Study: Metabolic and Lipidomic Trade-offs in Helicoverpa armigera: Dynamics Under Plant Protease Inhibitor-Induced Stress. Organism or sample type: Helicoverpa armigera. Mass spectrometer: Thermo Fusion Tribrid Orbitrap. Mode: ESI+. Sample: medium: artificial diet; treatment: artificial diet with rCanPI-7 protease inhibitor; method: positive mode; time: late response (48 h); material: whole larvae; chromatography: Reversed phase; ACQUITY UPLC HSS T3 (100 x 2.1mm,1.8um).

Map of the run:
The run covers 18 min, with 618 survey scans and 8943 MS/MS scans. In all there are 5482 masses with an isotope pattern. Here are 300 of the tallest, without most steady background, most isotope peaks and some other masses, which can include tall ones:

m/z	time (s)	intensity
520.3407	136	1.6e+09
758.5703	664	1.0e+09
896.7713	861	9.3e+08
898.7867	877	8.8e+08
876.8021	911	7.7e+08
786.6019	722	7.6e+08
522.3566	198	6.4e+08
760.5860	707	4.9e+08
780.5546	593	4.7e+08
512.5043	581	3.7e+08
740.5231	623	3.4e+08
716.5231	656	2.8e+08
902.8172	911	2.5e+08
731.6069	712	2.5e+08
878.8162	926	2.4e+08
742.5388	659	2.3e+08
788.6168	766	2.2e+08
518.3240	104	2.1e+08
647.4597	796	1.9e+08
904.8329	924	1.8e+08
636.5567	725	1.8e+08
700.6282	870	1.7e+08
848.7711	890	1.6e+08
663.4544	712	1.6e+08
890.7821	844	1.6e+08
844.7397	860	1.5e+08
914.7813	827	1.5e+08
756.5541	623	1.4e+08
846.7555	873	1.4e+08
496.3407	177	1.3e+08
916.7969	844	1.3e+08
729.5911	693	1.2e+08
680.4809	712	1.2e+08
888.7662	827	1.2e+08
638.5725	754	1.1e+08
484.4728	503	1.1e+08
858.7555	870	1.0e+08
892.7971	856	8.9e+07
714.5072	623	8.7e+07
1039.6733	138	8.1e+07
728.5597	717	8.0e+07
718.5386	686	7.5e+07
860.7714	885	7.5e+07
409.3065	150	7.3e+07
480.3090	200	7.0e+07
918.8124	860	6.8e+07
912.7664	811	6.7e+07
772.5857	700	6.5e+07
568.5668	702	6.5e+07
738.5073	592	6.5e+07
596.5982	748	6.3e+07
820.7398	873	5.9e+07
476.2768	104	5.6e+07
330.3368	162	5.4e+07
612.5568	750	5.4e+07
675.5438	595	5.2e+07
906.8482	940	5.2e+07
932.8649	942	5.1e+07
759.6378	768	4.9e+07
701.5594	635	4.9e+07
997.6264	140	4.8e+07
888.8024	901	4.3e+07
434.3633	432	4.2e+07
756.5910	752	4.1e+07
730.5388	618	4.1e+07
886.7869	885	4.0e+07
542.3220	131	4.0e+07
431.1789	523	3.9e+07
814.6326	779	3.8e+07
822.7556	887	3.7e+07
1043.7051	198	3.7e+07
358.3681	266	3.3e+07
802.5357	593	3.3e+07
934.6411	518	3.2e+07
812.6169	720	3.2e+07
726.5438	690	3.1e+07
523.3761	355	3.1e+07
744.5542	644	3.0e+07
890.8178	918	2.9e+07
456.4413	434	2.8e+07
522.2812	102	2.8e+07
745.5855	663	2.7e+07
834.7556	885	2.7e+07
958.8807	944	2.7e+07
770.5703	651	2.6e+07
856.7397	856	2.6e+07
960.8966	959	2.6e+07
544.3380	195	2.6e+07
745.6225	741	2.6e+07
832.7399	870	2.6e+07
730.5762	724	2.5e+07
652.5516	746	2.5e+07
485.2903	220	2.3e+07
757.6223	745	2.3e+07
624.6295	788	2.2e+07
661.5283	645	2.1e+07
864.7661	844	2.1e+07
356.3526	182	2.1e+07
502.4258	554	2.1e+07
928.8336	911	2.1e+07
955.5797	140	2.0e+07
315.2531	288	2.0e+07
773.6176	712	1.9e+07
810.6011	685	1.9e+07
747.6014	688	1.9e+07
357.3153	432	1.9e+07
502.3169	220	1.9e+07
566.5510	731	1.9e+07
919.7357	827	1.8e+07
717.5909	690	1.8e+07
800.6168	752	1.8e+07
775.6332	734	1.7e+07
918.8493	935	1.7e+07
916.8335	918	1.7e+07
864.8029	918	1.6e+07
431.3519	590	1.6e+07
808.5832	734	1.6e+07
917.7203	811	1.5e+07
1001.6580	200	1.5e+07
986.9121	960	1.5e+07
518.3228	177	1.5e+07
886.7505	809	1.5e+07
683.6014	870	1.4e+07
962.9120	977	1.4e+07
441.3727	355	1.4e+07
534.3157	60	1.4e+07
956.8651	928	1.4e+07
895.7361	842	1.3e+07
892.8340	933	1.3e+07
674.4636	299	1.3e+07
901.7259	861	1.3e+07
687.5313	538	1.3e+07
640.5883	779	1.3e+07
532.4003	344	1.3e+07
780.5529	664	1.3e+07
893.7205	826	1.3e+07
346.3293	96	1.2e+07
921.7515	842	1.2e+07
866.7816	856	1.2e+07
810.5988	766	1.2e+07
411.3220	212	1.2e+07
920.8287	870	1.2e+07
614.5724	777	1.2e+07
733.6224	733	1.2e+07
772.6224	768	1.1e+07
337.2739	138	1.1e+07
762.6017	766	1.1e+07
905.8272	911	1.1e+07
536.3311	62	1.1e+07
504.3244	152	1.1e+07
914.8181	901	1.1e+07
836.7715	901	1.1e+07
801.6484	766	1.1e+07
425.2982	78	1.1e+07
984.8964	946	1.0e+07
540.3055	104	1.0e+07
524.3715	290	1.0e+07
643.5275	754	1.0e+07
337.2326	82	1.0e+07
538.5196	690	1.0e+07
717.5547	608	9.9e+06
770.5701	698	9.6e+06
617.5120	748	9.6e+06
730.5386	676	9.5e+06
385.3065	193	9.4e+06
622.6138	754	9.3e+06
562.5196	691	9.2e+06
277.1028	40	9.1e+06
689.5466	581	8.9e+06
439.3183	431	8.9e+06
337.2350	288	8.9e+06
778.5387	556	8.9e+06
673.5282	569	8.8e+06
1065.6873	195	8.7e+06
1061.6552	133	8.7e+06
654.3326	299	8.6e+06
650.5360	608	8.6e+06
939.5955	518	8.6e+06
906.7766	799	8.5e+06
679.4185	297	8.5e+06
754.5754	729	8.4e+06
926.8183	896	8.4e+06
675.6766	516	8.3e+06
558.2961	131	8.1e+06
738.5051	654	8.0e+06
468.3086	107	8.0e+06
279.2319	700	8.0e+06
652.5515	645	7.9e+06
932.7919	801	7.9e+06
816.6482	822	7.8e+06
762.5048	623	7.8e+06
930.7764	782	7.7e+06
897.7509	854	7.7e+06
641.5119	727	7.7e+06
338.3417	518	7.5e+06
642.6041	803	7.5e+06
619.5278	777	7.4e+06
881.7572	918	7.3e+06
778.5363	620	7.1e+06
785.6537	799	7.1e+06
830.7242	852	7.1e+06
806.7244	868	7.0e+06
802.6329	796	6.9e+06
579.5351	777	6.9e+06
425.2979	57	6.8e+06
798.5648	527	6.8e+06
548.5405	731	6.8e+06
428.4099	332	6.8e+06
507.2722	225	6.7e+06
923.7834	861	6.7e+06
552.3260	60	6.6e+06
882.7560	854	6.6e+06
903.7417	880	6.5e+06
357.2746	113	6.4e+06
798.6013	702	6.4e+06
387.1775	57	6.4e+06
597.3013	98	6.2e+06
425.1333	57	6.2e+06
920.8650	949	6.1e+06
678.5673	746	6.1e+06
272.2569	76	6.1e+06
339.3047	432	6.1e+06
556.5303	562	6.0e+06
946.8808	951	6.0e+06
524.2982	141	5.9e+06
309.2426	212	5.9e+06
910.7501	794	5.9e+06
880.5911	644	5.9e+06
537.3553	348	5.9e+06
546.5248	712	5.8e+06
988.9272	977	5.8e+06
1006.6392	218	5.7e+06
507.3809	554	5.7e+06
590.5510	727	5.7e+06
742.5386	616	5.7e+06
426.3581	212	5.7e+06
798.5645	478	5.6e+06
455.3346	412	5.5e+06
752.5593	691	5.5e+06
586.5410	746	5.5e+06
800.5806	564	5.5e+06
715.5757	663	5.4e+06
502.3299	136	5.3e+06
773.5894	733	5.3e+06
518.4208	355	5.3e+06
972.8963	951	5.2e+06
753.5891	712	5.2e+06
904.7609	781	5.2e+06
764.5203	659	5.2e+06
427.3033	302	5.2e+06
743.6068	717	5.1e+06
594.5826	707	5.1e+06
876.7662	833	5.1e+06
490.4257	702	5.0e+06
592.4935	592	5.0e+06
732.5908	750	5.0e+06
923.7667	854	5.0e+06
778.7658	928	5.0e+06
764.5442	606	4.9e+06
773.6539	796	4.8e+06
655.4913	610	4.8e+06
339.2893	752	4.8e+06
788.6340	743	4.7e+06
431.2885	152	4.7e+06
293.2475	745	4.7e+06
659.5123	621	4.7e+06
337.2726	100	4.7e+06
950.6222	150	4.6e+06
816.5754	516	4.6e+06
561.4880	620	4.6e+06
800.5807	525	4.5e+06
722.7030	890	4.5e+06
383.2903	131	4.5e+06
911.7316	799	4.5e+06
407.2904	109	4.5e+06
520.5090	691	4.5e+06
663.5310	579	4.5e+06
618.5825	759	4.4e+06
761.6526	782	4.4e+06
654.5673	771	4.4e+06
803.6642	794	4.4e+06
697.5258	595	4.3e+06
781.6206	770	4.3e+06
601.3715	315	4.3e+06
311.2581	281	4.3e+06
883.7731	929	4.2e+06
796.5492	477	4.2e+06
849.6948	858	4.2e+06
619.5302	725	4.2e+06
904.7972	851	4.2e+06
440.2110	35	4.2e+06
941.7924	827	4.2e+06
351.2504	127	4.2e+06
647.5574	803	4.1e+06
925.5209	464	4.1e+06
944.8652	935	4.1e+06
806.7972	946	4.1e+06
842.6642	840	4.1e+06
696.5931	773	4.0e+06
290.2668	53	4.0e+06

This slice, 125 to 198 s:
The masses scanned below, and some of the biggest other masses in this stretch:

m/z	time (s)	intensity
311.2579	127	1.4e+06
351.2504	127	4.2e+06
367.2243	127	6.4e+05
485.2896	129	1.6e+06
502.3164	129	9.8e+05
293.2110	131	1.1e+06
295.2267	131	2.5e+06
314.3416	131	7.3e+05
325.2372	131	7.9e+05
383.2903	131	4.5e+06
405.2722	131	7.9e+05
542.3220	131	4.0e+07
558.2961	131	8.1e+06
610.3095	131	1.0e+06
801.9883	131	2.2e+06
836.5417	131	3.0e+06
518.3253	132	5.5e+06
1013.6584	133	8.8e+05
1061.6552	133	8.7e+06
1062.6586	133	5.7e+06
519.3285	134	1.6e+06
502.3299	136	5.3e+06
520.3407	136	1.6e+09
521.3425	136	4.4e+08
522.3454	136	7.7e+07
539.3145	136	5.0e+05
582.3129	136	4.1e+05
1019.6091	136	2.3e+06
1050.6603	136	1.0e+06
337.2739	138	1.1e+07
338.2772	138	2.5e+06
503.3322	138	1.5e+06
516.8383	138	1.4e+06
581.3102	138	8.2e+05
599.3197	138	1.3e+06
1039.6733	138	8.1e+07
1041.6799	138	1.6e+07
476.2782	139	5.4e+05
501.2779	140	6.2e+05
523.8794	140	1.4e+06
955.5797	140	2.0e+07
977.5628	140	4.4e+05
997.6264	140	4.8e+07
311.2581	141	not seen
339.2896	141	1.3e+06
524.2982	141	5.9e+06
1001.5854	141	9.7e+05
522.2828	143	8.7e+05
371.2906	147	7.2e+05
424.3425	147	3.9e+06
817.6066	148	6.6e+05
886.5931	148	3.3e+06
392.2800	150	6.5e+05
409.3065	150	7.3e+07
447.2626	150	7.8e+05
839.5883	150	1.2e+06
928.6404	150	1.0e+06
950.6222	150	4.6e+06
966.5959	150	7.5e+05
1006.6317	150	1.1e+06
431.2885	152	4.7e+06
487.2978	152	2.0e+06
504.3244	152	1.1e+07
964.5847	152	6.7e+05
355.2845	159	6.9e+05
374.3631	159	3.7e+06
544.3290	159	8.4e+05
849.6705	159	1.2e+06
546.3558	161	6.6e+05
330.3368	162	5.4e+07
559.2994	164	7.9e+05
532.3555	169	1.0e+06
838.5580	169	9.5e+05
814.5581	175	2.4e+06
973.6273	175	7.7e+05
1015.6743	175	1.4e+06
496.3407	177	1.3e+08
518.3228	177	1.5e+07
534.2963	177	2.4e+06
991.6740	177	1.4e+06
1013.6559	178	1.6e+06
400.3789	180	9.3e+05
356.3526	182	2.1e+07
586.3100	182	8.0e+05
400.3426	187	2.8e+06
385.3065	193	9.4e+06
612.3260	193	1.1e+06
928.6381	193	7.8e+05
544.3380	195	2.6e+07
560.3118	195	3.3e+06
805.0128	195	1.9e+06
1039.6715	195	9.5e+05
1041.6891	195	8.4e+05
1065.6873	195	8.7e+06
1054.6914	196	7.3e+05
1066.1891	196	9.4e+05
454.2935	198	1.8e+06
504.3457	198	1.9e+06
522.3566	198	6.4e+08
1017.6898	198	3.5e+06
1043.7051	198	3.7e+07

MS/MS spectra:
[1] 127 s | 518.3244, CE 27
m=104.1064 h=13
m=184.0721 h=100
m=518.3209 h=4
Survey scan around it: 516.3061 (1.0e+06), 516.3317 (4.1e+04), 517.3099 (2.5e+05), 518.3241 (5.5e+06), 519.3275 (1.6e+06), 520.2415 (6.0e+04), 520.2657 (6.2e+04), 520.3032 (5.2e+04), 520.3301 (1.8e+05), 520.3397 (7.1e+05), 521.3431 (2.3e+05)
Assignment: Ion C26H49NO7P+, likely [M+H]+ of C26H48NO7P; structure open. (p = 0.89).
Fragment ions:
  104.1064 C5H14NO+
  184.0721 C5H15NO4P+
  518.3209 precursor

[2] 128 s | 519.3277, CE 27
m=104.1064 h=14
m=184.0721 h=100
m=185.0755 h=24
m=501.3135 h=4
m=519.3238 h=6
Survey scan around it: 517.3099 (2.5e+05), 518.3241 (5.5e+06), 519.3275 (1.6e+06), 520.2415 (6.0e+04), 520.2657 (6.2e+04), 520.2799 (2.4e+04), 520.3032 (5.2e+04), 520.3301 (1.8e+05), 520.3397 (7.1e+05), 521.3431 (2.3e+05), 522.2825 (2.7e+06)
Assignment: Probably LPC 18:3, C26H48NO7P, as [M+H]+. What was isolated is the M+1 isotope of that ion. (p = 0.80)

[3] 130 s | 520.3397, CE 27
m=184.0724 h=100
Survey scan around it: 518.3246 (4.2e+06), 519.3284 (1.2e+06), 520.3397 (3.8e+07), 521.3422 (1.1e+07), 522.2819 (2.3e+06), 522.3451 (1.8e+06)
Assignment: Ion C26H51NO7P+, likely [M+H]+ of C26H50NO7P; structure open. (p = 0.83).
Fragment ions:
  184.0724 C5H15NO4P+

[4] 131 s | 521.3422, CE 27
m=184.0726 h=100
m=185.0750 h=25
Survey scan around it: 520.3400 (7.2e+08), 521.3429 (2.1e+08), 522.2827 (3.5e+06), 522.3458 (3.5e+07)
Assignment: Probably LPC 18:2, C26H50NO7P, as [M+H]+. What was isolated is the M+1 isotope of that ion. (p = 0.78)

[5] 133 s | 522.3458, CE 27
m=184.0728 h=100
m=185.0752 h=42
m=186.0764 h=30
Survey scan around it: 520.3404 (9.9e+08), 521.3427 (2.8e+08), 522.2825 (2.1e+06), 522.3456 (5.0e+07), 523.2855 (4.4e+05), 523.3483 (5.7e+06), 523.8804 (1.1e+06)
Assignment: Tentatively the lipid LPC 18:2 (C26H50NO7P, [M+H]+). What was isolated is the M+2 isotope of that ion. (p = 0.66)

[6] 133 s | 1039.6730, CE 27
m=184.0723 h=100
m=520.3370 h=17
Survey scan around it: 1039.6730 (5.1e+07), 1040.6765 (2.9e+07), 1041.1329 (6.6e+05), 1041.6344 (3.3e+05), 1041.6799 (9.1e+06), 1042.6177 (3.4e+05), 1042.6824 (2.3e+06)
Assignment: Comes out with scan 3, and the two masses fit one molecule, C26H50NO7P, as [M+H]+ there and [2M+H]+ here. The ion is then C52H101N2O14P2+.
Fragment ions:
  184.0723 C5H15NO4P+

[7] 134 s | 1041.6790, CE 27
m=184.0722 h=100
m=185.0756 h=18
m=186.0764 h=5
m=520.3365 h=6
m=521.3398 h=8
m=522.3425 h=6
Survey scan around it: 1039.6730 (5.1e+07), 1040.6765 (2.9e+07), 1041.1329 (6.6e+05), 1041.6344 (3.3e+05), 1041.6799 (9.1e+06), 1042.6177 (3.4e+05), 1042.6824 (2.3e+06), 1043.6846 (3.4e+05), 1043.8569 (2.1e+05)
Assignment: Ion formula probably C52H101N2O14P2+. What was isolated is the M+2 isotope of that ion. (p = 0.77)

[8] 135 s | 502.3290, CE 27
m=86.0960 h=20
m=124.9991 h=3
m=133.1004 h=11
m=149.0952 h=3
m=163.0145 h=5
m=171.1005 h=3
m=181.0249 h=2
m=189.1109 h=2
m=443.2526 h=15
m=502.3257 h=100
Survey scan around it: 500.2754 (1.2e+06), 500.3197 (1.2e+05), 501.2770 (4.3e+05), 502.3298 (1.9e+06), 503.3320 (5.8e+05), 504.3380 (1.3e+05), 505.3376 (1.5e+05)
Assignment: Tentatively the lipid LPC 18:2 (C26H50NO7P, [M+H-H2O]+). (p = 0.69).
Fragment ions:
  86.0960 C5H12N+
  124.9991 C2H6O4P+
  133.1004 C10H13+
  149.0952 C10H13O+
  163.0145 C5H8O4P+
  171.1005 C9H15O3+
  181.0249 C5H10O5P+
  443.2526 C23H40O6P+ (loss of C3H9N)
  502.3257 precursor

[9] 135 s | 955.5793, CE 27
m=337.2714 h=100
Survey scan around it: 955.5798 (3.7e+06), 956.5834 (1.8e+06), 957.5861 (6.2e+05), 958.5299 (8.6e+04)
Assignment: Ion formula probably C46H89N2O14P2+. (p = 0.66).
Fragment ions:
  337.2714 C21H37O3+

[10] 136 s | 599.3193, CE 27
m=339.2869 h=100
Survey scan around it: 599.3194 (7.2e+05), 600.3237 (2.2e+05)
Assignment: Ion C27H52O12P+, likely [M+H]+ of C27H51O12P; structure open. (p = 0.95). Likely class: Glycerophospholipids.
Fragment ions:
  339.2869 C21H39O3+

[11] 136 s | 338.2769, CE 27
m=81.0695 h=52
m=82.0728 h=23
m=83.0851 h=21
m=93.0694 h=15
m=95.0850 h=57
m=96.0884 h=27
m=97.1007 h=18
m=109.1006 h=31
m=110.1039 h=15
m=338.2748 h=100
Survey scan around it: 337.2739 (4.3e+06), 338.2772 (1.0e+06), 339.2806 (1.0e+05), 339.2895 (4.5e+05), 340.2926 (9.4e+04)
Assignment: Tentatively the lipid MG 18:2 (C21H38O4, [M+H-H2O]+). What was isolated is the M+1 isotope of that ion. (p = 0.54)

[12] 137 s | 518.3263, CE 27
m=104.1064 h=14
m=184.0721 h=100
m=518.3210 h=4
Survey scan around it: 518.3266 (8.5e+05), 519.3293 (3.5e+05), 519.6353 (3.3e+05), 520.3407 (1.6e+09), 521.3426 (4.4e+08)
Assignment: LPC 18:3, C26H48NO7P, [M+H]+; lysophosphatidylcholine by its class-specific fragments. The chain is known only by its carbons and double bonds.
Fragment ions:
  104.1064 C5H14NO+
  184.0721 C5H15NO4P+
  518.3210 precursor

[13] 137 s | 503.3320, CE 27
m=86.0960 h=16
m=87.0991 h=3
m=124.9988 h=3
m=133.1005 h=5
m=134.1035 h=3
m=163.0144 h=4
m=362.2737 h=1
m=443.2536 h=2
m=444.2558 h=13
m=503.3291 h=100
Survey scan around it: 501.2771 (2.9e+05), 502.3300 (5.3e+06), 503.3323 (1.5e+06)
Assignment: Tentatively the lipid LPC 18:2 (C26H50NO7P, [M+H-H2O]+). What was isolated is the M+1 isotope of that ion. (p = 0.65)

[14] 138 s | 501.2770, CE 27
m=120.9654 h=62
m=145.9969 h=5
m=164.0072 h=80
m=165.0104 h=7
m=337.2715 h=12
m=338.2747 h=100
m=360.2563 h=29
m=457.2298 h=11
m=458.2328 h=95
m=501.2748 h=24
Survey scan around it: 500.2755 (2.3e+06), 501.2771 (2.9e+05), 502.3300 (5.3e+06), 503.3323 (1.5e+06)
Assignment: Ion formula probably C23H44NNaO7P+. What was isolated is the M+1 isotope of that ion.

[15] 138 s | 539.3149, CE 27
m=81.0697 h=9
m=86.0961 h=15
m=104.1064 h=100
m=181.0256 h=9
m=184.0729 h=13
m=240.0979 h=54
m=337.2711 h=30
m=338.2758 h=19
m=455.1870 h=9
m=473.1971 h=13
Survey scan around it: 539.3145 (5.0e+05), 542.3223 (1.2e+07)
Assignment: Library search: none. Formula: undetermined. By mass alone: 104.1064 C5H14NO+, 86.0961 C5H12N+, 81.0697 C6H9+. Often a marker: 104.1064 (choline); isomers are possible.

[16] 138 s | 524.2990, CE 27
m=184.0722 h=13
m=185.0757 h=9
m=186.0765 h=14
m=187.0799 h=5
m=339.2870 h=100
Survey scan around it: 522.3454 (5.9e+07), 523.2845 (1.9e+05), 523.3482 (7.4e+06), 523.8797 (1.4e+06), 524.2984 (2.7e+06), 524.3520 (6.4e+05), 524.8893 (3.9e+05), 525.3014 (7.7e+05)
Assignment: Ion C24H47NO9P+, likely [M+H]+ of C24H46NO9P; structure open. (p = 0.99). Likely class: Glycerophospholipids.
Fragment ions:
  184.0722 C5H15NO4P+
  339.2870 C21H39O3+

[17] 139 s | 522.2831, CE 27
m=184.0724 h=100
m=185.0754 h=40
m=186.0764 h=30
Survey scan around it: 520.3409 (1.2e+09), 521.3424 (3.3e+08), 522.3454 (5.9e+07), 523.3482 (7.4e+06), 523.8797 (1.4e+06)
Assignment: Probably LPS 18:2, C24H44NO9P, as [M+H]+. A better scan would help confirm this. (p = 0.79) The spectrum may be mixed.
Fragment ions:
  184.0724 C5H15NO4P+

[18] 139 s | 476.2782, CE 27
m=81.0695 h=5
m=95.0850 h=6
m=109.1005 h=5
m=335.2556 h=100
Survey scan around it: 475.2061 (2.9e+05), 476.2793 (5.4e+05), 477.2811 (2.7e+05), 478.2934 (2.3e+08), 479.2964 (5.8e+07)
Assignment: Level 3: LPE 18:3 | C23H42NO7P | [M+H]+. The chain is known only by its carbons and double bonds.
Fragment ions:
  81.0695 C6H9+
  95.0850 C7H11+
  109.1005 C8H13+
  335.2556 C21H35O3+

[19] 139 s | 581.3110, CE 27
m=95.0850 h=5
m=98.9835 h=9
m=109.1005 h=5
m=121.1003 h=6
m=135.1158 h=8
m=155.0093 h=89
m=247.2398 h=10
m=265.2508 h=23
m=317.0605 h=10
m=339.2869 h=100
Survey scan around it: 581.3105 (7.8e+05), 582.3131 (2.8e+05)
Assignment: Elutes with scan 10, and the two masses fit one molecule, C27H51O12P, as [M+H]+ there and [M+H-H2O]+ here. Tentatively the lipid LPI 18:1 (C27H51O12P, [M+H-H2O]+). (p = 0.55).
Fragment ions:
  95.0850 C7H11+
  98.9835 H4O4P+
  109.1005 C8H13+
  121.1003 C9H13+
  135.1158 C10H15+
  155.0093 C3H8O5P+
  247.2398 C18H31+
  265.2508 C18H33O+
  317.0605 C9H18O10P+
  339.2869 C21H39O3+

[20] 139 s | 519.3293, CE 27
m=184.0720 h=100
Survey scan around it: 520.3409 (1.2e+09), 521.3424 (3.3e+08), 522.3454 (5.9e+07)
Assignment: Ion formula probably C26H49NO7P+. What was isolated is the M+1 isotope of that ion. (p = 0.52)

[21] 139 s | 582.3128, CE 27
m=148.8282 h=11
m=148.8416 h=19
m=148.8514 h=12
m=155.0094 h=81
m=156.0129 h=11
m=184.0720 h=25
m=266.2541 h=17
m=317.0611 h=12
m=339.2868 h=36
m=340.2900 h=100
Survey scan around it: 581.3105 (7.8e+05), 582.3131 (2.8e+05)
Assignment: The ion is C27H50O11P+. What was isolated is the M+1 isotope of that ion.

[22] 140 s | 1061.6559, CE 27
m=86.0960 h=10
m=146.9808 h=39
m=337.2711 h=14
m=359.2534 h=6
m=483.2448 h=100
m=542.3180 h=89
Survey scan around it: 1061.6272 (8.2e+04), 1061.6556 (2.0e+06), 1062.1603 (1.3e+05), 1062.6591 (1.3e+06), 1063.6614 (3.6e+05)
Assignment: Comes out with scan 8, and the two masses fit one molecule, C26H50NO7P, as [M+H-H2O]+ there and [2M+Na]+ here. That would make the ion C52H100N2NaO14P2+.
Fragment ions:
  86.0960 C5H12N+
  146.9808 C2H5NaO4P+

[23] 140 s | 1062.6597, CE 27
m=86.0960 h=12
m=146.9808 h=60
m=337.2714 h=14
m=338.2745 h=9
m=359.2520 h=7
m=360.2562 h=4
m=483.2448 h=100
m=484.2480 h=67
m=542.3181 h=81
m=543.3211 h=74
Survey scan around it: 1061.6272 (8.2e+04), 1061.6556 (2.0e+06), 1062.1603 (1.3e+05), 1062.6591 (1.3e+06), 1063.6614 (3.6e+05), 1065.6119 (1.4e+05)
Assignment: Ion formula probably C52H100N2NaO14P2+. What was isolated is the M+1 isotope of that ion. (p = 0.89)

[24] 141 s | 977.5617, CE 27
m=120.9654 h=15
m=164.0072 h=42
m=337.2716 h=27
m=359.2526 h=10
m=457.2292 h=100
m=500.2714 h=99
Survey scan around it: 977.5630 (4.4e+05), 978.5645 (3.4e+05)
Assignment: Ion formula probably C46H88N2NaO14P2+. (p = 0.88). Likely class: Glycerophospholipids.
Fragment ions:
  164.0072 C2H8NNaO4P+
  500.2714 C23H44NNaO7P+

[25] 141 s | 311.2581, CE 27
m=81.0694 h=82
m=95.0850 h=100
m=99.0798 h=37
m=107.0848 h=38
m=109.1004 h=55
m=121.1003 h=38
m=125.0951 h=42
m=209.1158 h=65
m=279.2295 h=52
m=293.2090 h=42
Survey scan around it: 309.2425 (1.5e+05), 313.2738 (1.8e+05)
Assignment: The ion is C19H35O3+. (p = 0.99).
Fragment ions:
  81.0694 C6H9+
  95.0850 C7H11+
  99.0798 C6H11O+
  107.0848 C8H11+
  109.1004 C8H13+
  121.1003 C9H13+
  125.0951 C8H13O+
  279.2295 C18H31O2+ (loss of CH4O)

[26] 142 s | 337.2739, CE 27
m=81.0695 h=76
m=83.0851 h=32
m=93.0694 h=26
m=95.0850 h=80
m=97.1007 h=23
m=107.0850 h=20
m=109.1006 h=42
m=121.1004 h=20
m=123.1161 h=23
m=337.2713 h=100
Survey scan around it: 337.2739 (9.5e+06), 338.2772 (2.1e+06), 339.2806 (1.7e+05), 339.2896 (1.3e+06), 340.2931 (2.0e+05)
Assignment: The ion is C21H37O3+. (p = 1.00).
Fragment ions:
  81.0695 C6H9+
  83.0851 C6H11+
  93.0694 C7H9+
  95.0850 C7H11+
  97.1007 C7H13+
  107.0850 C8H11+
  109.1006 C8H13+
  121.1004 C9H13+
  123.1161 C9H15+
  337.2713 precursor

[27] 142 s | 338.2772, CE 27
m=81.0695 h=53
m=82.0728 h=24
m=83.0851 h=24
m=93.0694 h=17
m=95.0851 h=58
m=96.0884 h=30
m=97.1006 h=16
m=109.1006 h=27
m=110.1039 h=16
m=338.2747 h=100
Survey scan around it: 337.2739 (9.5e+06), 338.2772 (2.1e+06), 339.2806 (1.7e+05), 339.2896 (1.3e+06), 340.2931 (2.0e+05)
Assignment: Tentatively the lipid MG 18:2 (C21H38O4, [M+H-H2O]+). What was isolated is the M+1 isotope of that ion. (p = 0.54)

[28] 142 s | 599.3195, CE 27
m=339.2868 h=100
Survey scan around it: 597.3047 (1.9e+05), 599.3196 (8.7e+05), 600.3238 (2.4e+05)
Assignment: Elutes with scan 19, and together they fit one molecule, C27H51O12P, as [M+H-H2O]+ there and [M+H]+ here. That would make the ion C27H52O12P+.
Fragment ions:
  339.2868 C21H39O3+

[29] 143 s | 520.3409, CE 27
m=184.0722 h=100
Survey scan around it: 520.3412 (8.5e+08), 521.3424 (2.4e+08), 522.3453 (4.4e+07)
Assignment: Ion C26H51NO7P+, likely [M+H]+ of C26H50NO7P; structure open. (p = 0.83). Likely class: Glycerophospholipids.
Fragment ions:
  184.0722 C5H15NO4P+

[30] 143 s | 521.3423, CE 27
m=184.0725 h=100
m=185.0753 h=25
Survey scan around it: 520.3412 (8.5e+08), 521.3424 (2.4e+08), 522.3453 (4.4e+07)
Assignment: Probably LPC 18:2, C26H50NO7P, as [M+H]+. What was isolated is the M+1 isotope of that ion. (p = 0.78)

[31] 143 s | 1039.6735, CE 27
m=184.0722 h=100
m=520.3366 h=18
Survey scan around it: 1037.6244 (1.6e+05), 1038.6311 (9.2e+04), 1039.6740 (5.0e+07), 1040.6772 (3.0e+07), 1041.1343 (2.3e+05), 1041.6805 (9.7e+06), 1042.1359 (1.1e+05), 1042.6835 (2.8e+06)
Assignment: This mass peaks at the same time as that of scan 3, and the two masses fit one molecule, C26H50NO7P, as [M+H]+ there and [2M+H]+ here. The ion is then C52H101N2O14P2+.
Fragment ions:
  184.0722 C5H15NO4P+

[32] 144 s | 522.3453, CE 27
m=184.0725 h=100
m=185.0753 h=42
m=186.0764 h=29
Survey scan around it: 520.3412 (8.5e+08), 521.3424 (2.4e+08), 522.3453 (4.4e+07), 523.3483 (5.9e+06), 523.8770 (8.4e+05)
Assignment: Tentatively the lipid LPC 18:2 (C26H50NO7P, [M+H]+). What was isolated is the M+2 isotope of that ion. (p = 0.68)

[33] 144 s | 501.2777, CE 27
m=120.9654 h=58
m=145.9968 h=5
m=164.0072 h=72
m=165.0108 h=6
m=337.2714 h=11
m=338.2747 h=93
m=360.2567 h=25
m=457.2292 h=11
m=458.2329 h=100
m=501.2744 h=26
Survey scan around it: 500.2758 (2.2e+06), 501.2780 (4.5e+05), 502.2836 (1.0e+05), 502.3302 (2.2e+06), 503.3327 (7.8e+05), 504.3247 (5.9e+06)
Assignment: The ion is C23H44NNaO7P+. What was isolated is the M+1 isotope of that ion.

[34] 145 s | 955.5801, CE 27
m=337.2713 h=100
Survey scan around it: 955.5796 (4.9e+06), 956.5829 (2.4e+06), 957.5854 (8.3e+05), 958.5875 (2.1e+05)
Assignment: Ion formula probably C46H89N2O14P2+. (p = 0.66).
Fragment ions:
  337.2713 C21H37O3+

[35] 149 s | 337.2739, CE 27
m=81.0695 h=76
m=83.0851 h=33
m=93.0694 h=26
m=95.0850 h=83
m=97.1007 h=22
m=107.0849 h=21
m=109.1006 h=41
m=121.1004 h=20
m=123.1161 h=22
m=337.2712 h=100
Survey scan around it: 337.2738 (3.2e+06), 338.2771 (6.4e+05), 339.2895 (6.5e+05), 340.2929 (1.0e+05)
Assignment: The ion is C21H37O3+. (p = 1.00).
Fragment ions:
  81.0695 C6H9+
  83.0851 C6H11+
  93.0694 C7H9+
  95.0850 C7H11+
  97.1007 C7H13+
  107.0849 C8H11+
  109.1006 C8H13+
  121.1004 C9H13+
  123.1161 C9H15+
  337.2712 precursor

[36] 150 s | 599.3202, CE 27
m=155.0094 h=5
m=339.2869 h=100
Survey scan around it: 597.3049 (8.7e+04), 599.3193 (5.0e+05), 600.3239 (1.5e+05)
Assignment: Appears at about the same time as scan 19, and together they fit one molecule, C27H51O12P, as [M+H-H2O]+ there and [M+H]+ here. The ion is then C27H52O12P+.
Fragment ions:
  155.0094 C3H8O5P+
  339.2869 C21H39O3+

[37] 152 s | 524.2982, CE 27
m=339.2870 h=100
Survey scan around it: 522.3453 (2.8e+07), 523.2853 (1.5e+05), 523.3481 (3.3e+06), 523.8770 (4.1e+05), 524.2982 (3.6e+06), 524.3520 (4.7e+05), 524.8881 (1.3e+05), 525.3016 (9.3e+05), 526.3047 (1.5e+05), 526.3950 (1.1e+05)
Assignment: The ion is C24H47NO9P+. (p = 1.00). Likely class: Glycerophospholipids.
Fragment ions:
  339.2870 C21H39O3+

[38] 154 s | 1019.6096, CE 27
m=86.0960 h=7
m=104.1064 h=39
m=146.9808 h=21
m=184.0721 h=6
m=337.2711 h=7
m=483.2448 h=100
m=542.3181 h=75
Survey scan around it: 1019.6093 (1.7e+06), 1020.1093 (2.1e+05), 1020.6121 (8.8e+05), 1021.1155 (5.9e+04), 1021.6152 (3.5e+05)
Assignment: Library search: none. Formula: undetermined. By mass alone: 104.1064 C5H14NO+, 86.0960 C5H12N+. Often a marker: 104.1064 (choline); isomers are possible.

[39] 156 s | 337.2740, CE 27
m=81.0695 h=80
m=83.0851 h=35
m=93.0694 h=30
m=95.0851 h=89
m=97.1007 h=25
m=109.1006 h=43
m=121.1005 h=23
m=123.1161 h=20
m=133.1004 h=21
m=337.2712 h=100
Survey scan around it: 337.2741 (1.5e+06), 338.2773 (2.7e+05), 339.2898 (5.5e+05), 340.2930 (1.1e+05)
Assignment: The ion is C21H37O3+. (p = 1.00).
Fragment ions:
  81.0695 C6H9+
  83.0851 C6H11+
  93.0694 C7H9+
  95.0851 C7H11+
  97.1007 C7H13+
  109.1006 C8H13+
  121.1005 C9H13+
  123.1161 C9H15+
  133.1004 C10H13+
  337.2712 precursor

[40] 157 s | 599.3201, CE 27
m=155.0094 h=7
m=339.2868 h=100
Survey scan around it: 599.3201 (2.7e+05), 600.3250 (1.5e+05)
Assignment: This mass peaks at the same time as that of scan 19, and together they fit one molecule, C27H51O12P, as [M+H-H2O]+ there and [M+H]+ here. That would make the ion C27H52O12P+.
Fragment ions:
  155.0094 C3H8O5P+
  339.2868 C21H39O3+

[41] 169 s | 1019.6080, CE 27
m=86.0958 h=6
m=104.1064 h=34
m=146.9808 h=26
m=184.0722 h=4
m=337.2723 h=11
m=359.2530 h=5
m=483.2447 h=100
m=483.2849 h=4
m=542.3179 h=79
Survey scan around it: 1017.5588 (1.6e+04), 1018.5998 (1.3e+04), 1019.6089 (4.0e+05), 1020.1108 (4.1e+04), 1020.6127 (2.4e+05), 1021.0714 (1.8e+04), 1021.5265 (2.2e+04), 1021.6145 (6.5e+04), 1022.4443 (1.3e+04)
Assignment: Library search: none. Formula: undetermined. By mass alone: 104.1064 C5H14NO+, 86.0958 C5H12N+. Often a marker: 104.1064 (choline); isomers are possible.

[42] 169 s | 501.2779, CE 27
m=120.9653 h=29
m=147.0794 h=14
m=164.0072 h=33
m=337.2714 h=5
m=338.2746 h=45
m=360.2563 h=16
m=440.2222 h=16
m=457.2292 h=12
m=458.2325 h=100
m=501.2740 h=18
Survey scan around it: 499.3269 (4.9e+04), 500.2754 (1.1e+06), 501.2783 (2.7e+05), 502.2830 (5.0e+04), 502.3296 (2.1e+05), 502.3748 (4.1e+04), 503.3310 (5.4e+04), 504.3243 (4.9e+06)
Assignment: The ion is C23H44NNaO7P+. What was isolated is the M+1 isotope of that ion.

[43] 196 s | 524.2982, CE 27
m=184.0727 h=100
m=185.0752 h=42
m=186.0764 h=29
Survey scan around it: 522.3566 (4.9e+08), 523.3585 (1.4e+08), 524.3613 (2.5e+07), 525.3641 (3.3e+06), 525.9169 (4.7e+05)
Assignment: Tentatively the lipid PC 16:1;O (C24H46NO9P, [M+H]+). (p = 0.68) The spectrum may be mixed.
Fragment ions:
  184.0727 C5H15NO4P+

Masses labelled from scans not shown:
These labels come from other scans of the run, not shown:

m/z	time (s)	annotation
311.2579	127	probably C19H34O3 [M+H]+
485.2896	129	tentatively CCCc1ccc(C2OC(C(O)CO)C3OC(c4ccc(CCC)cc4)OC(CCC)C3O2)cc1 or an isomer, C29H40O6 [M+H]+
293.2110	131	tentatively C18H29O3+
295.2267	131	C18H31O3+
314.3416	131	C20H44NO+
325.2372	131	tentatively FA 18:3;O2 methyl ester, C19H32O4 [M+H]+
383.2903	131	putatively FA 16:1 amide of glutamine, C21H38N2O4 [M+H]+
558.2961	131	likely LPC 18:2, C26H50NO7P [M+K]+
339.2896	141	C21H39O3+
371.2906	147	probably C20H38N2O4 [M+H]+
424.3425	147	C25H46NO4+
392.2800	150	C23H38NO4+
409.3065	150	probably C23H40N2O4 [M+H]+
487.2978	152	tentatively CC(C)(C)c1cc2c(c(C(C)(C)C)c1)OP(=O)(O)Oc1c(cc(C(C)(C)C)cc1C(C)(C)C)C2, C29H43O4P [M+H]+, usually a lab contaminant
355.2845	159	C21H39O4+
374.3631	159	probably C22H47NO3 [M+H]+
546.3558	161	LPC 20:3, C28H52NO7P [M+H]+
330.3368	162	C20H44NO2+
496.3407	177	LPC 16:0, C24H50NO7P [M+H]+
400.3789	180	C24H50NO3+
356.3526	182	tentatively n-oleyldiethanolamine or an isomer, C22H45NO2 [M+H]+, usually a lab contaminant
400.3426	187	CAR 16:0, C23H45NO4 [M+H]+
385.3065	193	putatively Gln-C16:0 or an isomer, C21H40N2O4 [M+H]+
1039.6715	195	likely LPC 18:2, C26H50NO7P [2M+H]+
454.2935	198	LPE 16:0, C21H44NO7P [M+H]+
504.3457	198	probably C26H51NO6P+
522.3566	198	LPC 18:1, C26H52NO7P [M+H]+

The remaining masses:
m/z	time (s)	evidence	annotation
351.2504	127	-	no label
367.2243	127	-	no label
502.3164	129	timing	probably [M+NH4]+ of the molecule that gives 485.2896 (C29H40O6)
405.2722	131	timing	probably [M+Na]+ of the molecule that gives 383.2903 (putatively FA 16:1 amide of glutamine)
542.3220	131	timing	probably [M+Na]+ of the molecule that gives 558.2961 (likely LPC 18:2)
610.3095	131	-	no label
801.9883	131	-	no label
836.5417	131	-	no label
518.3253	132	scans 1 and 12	LPC 18:3, C26H48NO7P [M+H]+
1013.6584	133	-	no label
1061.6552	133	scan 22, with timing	probably [2M+Na]+ of the molecule that gives 502.3299 (tentatively LPC 18:2)
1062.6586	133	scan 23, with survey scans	probably an isotope peak of 1061.6552
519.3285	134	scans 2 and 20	perhaps an isotope peak of C26H49NO7P+
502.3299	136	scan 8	tentatively LPC 18:2, C26H50NO7P [M+H-H2O]+
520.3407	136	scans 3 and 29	probably C26H50NO7P [M+H]+
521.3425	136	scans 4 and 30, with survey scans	probably an isotope peak of 520.3407
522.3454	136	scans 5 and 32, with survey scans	probably an isotope peak of 520.3407
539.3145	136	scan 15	no label
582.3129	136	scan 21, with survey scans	probably an isotope peak of 581.3102
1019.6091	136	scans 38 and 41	no label
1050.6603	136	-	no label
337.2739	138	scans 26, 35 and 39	C21H37O3+
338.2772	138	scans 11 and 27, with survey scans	probably an isotope peak of 337.2739
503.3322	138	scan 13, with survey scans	probably an isotope peak of 502.3299
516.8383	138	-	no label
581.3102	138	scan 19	tentatively LPI 18:1, C27H51O12P [M+H-H2O]+
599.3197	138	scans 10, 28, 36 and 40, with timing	probably [M+H]+ of the molecule that gives 581.3102 (tentatively LPI 18:1)
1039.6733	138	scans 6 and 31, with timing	probably [2M+H]+ of the molecule that gives 520.3407 (C26H50NO7P)
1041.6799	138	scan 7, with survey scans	probably an isotope peak of 1039.6733
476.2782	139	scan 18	LPE 18:3, C23H42NO7P [M+H]+
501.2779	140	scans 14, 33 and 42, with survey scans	probably an isotope peak of 500.2755
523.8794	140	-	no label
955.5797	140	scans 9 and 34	tentatively C46H89N2O14P2+
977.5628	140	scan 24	tentatively C46H88N2NaO14P2+
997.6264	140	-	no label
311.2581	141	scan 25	C19H35O3+ (not in the survey scan, so doubtful)
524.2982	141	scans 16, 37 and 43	tentatively PC 16:1;O, C24H46NO9P [M+H]+ (the spectrum may be mixed)
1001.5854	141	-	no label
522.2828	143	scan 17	likely LPS 18:2, C24H44NO9P [M+H]+ (the spectrum may be mixed)
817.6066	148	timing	probably [2M+H]+ of the molecule that gives 409.3065 (C23H40N2O4)
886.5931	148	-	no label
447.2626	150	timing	probably [M+K]+ of the molecule that gives 409.3065 (C23H40N2O4)
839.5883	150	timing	probably [2M+Na]+ of the molecule that gives 409.3065 (C23H40N2O4)
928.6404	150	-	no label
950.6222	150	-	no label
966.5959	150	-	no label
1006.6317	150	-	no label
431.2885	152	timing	probably [M+Na]+ of the molecule that gives 409.3065 (C23H40N2O4)
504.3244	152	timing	probably [M+NH4]+ of the molecule that gives 487.2978 (C29H43O4P), usually a lab contaminant
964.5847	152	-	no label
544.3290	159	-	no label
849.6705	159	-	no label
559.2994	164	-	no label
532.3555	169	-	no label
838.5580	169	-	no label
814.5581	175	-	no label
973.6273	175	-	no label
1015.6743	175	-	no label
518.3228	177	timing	probably [M+Na]+ of the molecule that gives 496.3407 (LPC 16:0)
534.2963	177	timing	probably [M+K]+ of the molecule that gives 496.3407 (LPC 16:0)
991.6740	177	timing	probably [2M+H]+ of the molecule that gives 496.3407 (LPC 16:0)
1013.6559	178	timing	probably [2M+Na]+ of the molecule that gives 496.3407 (LPC 16:0)
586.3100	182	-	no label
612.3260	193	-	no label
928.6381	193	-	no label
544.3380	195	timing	probably [M+Na]+ of the molecule that gives 522.3566 (LPC 18:1)
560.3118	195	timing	probably [M+K]+ of the molecule that gives 522.3566 (LPC 18:1)
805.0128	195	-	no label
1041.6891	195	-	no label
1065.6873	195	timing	probably [2M+Na]+ of the molecule that gives 522.3566 (LPC 18:1)
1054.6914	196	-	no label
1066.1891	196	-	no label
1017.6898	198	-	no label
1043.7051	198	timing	probably [2M+H]+ of the molecule that gives 522.3566 (LPC 18:1)

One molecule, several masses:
- At 129 s, 2 masses probably come from one molecule, tentatively CCCc1ccc(C2OC(C(O)CO)C3OC(c4ccc(CCC)cc4)OC(CCC)C3O2)cc1 or an isomer (C29H40O6): 485.2896 [M+H]+ and 502.3164 [M+NH4]+.
- At 131 s, 2 masses probably come from one molecule, likely LPC 18:2 (C26H50NO7P): 558.2961 [M+K]+ and 542.3220 [M+Na]+.
- At 131 s, 2 masses probably come from one molecule, putatively FA 16:1 amide of glutamine (C21H38N2O4): 383.2903 [M+H]+ and 405.2722 [M+Na]+.
- At 136 s, 2 masses probably come from one molecule, tentatively LPC 18:2 (C26H50NO7P): 502.3299 [M+H-H2O]+ and 1061.6552 [2M+Na]+.
- At 136 s, 2 masses probably come from one molecule, C26H50NO7P: 520.3407 [M+H]+ and 1039.6733 [2M+H]+.
- At 138 s, 2 masses probably come from one molecule, tentatively LPI 18:1 (C27H51O12P): 581.3102 [M+H-H2O]+ and 599.3197 [M+H]+.
- At 150 s, 5 masses probably come from one molecule, C23H40N2O4: 409.3065 [M+H]+, 431.2885 [M+Na]+, 447.2626 [M+K]+, 817.6066 [2M+H]+ and 839.5883 [2M+Na]+.
- At 152 s, 2 masses probably come from one molecule, tentatively CC(C)(C)c1cc2c(c(C(C)(C)C)c1)OP(=O)(O)Oc1c(cc(C(C)(C)C)cc1C(C)(C)C)C2 (C29H43O4P), usually a lab contaminant: 487.2978 [M+H]+ and 504.3244 [M+NH4]+.
- At 177 s, 5 masses probably come from one molecule, LPC 16:0 (C24H50NO7P): 496.3407 [M+H]+, 518.3228 [M+Na]+, 534.2963 [M+K]+, 991.6740 [2M+H]+ and 1013.6559 [2M+Na]+.
- At 198 s, 5 masses probably come from one molecule, LPC 18:1 (C26H52NO7P): 522.3566 [M+H]+, 544.3380 [M+Na]+, 560.3118 [M+K]+, 1043.7051 [2M+H]+ and 1065.6873 [2M+Na]+.